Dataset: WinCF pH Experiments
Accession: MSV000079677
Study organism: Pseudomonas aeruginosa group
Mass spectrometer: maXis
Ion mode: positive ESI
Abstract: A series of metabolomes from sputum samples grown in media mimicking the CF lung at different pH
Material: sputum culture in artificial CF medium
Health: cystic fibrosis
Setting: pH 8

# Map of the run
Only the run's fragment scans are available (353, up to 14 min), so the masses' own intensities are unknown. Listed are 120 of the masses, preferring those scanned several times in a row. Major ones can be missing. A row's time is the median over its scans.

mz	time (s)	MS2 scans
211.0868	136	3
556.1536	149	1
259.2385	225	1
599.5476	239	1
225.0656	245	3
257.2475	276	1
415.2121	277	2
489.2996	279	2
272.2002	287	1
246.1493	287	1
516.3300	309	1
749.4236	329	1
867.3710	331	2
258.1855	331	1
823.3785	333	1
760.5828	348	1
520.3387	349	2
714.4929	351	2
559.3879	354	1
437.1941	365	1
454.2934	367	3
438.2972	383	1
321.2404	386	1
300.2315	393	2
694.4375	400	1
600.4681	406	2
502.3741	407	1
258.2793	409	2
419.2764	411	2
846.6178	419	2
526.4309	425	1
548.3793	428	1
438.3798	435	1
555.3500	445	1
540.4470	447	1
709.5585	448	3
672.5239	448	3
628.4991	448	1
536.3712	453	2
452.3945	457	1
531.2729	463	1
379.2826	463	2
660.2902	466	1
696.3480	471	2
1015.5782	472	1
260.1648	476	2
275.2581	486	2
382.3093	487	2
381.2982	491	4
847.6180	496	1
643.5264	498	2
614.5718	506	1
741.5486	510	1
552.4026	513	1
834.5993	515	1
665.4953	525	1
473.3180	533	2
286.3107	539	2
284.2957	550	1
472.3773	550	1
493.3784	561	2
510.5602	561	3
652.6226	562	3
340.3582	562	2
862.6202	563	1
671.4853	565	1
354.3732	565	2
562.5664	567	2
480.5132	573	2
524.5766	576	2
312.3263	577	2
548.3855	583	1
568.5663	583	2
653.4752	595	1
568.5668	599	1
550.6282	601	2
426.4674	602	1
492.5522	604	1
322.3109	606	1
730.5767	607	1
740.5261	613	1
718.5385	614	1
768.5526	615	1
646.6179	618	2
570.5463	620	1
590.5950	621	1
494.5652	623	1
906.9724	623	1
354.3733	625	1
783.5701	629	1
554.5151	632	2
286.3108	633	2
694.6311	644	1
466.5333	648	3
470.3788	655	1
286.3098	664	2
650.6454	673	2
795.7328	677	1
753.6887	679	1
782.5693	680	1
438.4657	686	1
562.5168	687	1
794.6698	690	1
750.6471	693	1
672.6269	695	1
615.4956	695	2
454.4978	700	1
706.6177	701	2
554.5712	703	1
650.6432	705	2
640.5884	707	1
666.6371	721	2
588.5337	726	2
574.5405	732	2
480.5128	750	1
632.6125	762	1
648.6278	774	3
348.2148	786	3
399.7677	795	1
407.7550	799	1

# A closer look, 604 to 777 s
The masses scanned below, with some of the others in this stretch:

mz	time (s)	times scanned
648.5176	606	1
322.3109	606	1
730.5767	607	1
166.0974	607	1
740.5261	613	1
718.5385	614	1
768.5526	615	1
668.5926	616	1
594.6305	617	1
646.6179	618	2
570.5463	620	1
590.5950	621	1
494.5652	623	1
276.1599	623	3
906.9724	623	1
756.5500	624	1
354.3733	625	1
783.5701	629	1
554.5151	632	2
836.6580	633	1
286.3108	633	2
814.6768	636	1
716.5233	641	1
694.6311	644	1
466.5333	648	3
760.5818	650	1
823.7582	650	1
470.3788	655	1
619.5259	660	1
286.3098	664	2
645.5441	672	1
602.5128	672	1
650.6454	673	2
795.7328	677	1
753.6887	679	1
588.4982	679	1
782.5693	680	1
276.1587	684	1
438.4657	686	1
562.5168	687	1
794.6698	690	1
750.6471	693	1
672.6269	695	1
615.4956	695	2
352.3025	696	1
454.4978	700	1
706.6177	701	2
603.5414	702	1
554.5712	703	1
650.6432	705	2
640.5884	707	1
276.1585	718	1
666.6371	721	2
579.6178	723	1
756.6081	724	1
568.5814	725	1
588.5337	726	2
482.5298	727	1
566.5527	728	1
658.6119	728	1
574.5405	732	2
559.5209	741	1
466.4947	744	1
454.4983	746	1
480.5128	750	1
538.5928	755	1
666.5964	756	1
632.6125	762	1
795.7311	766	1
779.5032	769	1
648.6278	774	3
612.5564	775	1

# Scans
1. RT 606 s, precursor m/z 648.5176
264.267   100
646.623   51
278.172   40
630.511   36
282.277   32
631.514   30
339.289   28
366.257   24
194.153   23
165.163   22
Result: Best ion formula, uncertain: C39H70NO6+.

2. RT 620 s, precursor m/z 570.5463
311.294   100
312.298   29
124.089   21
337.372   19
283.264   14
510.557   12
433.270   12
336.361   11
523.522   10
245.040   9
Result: Best ion formula, uncertain: C35H72NO4+. (p = 0.59).
Fragment ions:
  283.264 C18H35O2+
  311.294 C20H39O2+
  336.361 C23H46N+

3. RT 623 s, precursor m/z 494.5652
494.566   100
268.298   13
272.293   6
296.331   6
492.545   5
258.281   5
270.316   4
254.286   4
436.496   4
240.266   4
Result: Best ion formula, uncertain: C34H72N+.

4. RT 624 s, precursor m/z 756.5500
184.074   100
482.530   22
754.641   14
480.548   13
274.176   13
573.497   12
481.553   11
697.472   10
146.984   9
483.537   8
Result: Best ion formula, uncertain: C42H79NO8P+. (p = 0.65).
Fragment ions:
  146.984 C4H4O4P+
  184.074 C5H15NO4P+
  480.548 C33H70N+
  482.530 C32H68NO+
  573.497 C34H70O4P+

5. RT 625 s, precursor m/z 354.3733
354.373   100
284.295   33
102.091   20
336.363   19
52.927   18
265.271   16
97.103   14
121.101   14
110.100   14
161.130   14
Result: Best ion formula, uncertain: C23H48NO+.

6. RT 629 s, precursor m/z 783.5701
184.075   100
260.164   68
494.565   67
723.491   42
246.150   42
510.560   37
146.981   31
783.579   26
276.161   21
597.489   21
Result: Tentatively the lipid PC 36:4 (C44H80NO8P, [M+H]+). What was isolated is the M+1 isotope of that ion. (p = 0.59)

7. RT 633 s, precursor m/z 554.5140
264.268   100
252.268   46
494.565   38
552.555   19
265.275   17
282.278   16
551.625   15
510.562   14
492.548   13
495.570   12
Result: Probably Cer 34:1;O3, C34H67NO4, as [M+H]+. (p = 0.75).
Fragment ions:
  252.268 C17H34N+
  264.268 C18H34N+
  282.278 C18H36NO+

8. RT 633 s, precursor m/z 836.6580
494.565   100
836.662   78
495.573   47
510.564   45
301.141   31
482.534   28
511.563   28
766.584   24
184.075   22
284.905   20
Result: Best ion formula, uncertain: C47H91NNaO9+. This ion alone may not settle the call.

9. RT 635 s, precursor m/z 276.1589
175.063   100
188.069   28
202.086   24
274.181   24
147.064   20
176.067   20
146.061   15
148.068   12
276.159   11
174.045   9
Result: Likely formula C16H21NO3 ([M+H]+, ion C16H22NO3+). (p = 0.97).
Fragment ions:
  146.061 C9H8NO+
  175.063 C10H9NO2+•
  202.086 C12H12NO2+ loss of C4H10O
  276.159 precursor

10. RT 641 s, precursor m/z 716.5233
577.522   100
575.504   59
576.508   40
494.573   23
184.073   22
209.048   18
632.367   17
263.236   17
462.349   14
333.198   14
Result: Best ion formula, uncertain: C39H75NO8P+. (p = 0.90). Likely class: Glycerophospholipids.
Fragment ions:
  184.073 C5H15NO4P+
  263.236 C18H31O+
  575.504 C37H67O4+
  576.508 C33H71NO4P+

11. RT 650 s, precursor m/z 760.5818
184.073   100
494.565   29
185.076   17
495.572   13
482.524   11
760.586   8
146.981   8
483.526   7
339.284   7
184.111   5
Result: Probably PC 34:1, C42H82NO8P, as [M+H]+. (p = 0.75).
Fragment ions:
  184.073 C5H15NO4P+
  184.111 C13H14N+
  494.565 C34H72N+
  760.586 precursor

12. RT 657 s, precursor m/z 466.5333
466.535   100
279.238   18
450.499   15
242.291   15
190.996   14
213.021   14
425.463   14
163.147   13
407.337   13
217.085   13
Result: Best ion formula, uncertain: C32H68N+. A better scan would help confirm this. Much of the strong signal is not assigned to this ion.

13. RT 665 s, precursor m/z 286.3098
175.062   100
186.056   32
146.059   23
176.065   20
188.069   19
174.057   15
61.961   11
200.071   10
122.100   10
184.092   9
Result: Best ion formula, uncertain: C18H40NO+. A better scan would help confirm this. Much of the strong signal is not assigned to this ion.

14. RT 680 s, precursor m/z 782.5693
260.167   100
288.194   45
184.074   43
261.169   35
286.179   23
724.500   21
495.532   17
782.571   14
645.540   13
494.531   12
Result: Probably PC 36:4, C44H80NO8P, as [M+H]+. (p = 0.75).
Fragment ions:
  288.194 C18H26NO2+
  494.531 C33H68NO+
  645.540 C41H74O3P+
  724.500 C41H73O8P+•
  782.571 precursor

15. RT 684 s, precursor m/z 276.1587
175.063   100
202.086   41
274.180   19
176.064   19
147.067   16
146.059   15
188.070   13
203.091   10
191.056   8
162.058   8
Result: Likely formula C16H21NO3 ([M+H]+, ion C16H22NO3+). A better scan would help confirm this. (p = 0.84).
Fragment ions:
  175.063 C10H9NO2+•
  188.070 C11H10NO2+ loss of C5H12O
  202.086 C12H12NO2+ loss of C4H10O

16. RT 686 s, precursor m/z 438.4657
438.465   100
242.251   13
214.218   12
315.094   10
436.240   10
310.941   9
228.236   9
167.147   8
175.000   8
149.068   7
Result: Best ion formula, uncertain: C29H60NO+. A better scan would help confirm this.

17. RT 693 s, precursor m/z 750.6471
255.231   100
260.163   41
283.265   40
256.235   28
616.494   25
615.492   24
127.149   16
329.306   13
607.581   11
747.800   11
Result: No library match. No confident formula. By mass alone: 127.149 C9H19+.

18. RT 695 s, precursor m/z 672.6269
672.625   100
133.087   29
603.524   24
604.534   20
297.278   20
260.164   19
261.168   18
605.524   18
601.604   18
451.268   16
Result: Best ion formula, uncertain: C42H83NNaO3+. This ion alone may not settle the call. Much of the strong signal is not assigned to this ion.

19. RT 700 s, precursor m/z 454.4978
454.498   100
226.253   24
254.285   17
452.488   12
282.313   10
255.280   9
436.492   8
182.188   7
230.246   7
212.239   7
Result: Best ion formula, uncertain: C30H64NO+.

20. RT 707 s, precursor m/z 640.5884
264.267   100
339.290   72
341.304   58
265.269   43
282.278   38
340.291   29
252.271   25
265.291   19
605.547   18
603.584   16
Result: Ion formula C39H78NO5+; adduct and structure open. (p = 0.98). Likely class: Glycerolipids.
Fragment ions:
  264.267 C18H34N+
  282.278 C18H36NO+
  339.290 C21H39O3+
  341.304 C21H41O3+
  605.547 C39H73O4+ loss of H2O + NH3

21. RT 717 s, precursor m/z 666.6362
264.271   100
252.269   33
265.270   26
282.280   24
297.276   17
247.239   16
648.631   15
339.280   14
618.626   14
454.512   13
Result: Ion formula C42H84NO4+; adduct and structure open. A better scan would help confirm this.

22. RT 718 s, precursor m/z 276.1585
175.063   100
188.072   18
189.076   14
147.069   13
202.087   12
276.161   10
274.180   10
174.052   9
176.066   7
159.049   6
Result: Likely formula C16H21NO3 ([M+H]+, ion C16H22NO3+). (p = 0.83). Likely class: Quinolines and derivatives.
Fragment ions:
  147.069 C9H9NO+•
  175.063 C10H9NO2+•
  202.087 C12H12NO2+ loss of C4H10O
  276.161 precursor
Candidates for C16H21NO3 [M+H]+, with the chance of each:
  3-hydroxy-2-(7-hydroxyheptyl)-1H-quinolin-4-one, OCCCCCCCc1nc2ccccc2c(O)c1O (in silico) 10%
  CCCC(O)CCCc1nc2ccccc2c(O)c1O (in silico) 4%
  none of these 86%

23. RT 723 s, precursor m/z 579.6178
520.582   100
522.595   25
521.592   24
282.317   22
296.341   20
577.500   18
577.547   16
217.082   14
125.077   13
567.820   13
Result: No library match. Formula candidates: C38H79N2O+ 0.12.

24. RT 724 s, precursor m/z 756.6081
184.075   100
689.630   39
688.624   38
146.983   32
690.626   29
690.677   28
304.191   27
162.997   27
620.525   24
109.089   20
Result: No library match. No confident formula.

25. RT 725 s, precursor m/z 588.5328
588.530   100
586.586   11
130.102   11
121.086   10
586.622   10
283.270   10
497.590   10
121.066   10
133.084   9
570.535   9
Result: Best ion formula, uncertain: C36H71NNaO3+. This ion alone may not settle the call.

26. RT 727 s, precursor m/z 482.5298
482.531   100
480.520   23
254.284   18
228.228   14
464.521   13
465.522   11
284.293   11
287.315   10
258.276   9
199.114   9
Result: Ion formula C32H68NO+; adduct and structure open. A better scan would help confirm this.

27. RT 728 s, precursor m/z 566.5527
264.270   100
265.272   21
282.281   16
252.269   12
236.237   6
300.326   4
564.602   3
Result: Level 3: Cer 18:1;O2/18:0 | C36H71NO3 | [M+H]+. Double-bond positions are not determined.
Fragment ions:
  236.237 C16H30N+
  252.269 C17H34N+
  282.281 C18H36NO+

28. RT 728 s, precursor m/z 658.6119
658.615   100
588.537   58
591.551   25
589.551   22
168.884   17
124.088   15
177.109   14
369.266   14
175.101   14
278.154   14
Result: Best ion formula, uncertain: C41H81NNaO3+. This ion alone may not settle the call.

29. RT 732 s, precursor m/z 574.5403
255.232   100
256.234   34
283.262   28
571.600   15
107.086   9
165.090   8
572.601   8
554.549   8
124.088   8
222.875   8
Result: [M+NH4]+ of C34H68O5; probably 2-[2-(2-tetradecoxyethoxy)ethoxy]ethyl tetradecanoate, CCCCCCCCCCCCCCOCCOCCOCCOC(=O)CCCCCCCCCCCCC or a near isomer. (p = 0.71).
Fragment ions:
  107.086 C8H11+
  165.090 C10H13O2+
  255.232 C16H31O2+
  283.262 C18H35O2+

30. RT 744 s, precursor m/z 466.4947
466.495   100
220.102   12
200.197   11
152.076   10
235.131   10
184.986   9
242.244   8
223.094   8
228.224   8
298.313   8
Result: Best ion formula, uncertain: C31H64NO+. A better scan would help confirm this.

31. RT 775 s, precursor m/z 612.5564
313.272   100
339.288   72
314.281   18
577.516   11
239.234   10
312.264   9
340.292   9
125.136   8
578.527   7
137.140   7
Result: [M+NH4]+ of DG 16:0_18:1, C37H70O5 (rule-based lipid annotation).
Fragment ions:
  313.272 C19H37O3+
  339.288 C21H39O3+
  577.516 C37H69O4+ loss of H2O + NH3

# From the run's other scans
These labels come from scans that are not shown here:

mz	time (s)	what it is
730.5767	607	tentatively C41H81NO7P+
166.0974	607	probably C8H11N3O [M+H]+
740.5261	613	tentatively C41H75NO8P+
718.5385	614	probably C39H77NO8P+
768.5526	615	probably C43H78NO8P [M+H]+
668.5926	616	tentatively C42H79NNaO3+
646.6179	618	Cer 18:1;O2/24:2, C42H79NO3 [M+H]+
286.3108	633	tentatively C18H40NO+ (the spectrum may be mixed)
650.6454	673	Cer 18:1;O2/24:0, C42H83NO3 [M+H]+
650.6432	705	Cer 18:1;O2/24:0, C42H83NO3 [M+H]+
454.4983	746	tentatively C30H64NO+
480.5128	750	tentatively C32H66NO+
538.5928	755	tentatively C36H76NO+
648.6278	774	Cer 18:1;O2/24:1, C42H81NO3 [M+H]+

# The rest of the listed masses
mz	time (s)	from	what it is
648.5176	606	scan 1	tentatively C39H70NO6+
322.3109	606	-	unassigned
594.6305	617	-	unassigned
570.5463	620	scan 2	tentatively C35H72NO4+
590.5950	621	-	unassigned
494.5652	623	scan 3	tentatively C34H72N+
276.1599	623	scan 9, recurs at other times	probably C16H21NO3 [M+H]+ (perhaps background, or a peak's tail)
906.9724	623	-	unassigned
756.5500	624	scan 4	tentatively C42H79NO8P+
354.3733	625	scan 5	tentatively C23H48NO+
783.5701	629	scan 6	perhaps an isotope peak of C44H81NO8P+
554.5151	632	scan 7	likely Cer 34:1;O3, C34H67NO4 [M+H]+
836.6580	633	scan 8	tentatively C47H91NNaO9+
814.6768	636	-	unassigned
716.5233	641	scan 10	tentatively C39H75NO8P+
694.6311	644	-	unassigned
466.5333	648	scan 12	tentatively C32H68N+ (the spectrum may be mixed)
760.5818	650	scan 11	likely PC 34:1, C42H82NO8P [M+H]+
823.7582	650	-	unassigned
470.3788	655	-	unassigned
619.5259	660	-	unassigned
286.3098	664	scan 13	tentatively C18H40NO+ (the spectrum may be mixed)
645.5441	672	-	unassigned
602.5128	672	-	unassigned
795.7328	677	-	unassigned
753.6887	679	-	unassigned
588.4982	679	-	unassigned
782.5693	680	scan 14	likely PC 36:4, C44H80NO8P [M+H]+
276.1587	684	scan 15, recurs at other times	probably C16H21NO3 [M+H]+ (perhaps background, or a peak's tail)
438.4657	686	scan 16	tentatively C29H60NO+
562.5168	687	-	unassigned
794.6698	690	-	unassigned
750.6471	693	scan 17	unassigned
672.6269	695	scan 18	tentatively C42H83NNaO3+ (the spectrum may be mixed)
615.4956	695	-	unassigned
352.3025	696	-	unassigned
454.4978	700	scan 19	tentatively C30H64NO+
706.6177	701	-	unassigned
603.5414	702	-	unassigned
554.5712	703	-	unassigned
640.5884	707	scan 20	C39H78NO5+
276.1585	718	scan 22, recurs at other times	probably C16H21NO3 [M+H]+ (perhaps background, or a peak's tail)
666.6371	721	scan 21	probably C42H84NO4+
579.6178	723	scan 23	unassigned
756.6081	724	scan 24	unassigned
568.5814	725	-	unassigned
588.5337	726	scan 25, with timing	probably [M+Na]+ of the molecule that gives 566.5527 (Cer 18:1;O2/18:0)
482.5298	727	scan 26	probably C32H68NO+
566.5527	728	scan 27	Cer 18:1;O2/18:0, C36H71NO3 [M+H]+
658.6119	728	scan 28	tentatively C41H81NNaO3+
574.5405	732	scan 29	likely 2-[2-(2-tetradecoxyethoxy)ethoxy]ethyl tetradecanoate or an isomer, C34H68O5 [M+NH4]+, usually a lab contaminant
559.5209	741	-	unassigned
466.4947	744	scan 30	tentatively C31H64NO+
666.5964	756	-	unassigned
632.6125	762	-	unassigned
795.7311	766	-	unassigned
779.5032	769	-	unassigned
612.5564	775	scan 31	DG 16:0_18:1, C37H70O5 [M+NH4]+

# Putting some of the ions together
- At 728 s, 2 masses probably come from one molecule, Cer 18:1;O2/18:0 (C36H71NO3): 566.5527 [M+H]+ and 588.5337 [M+Na]+.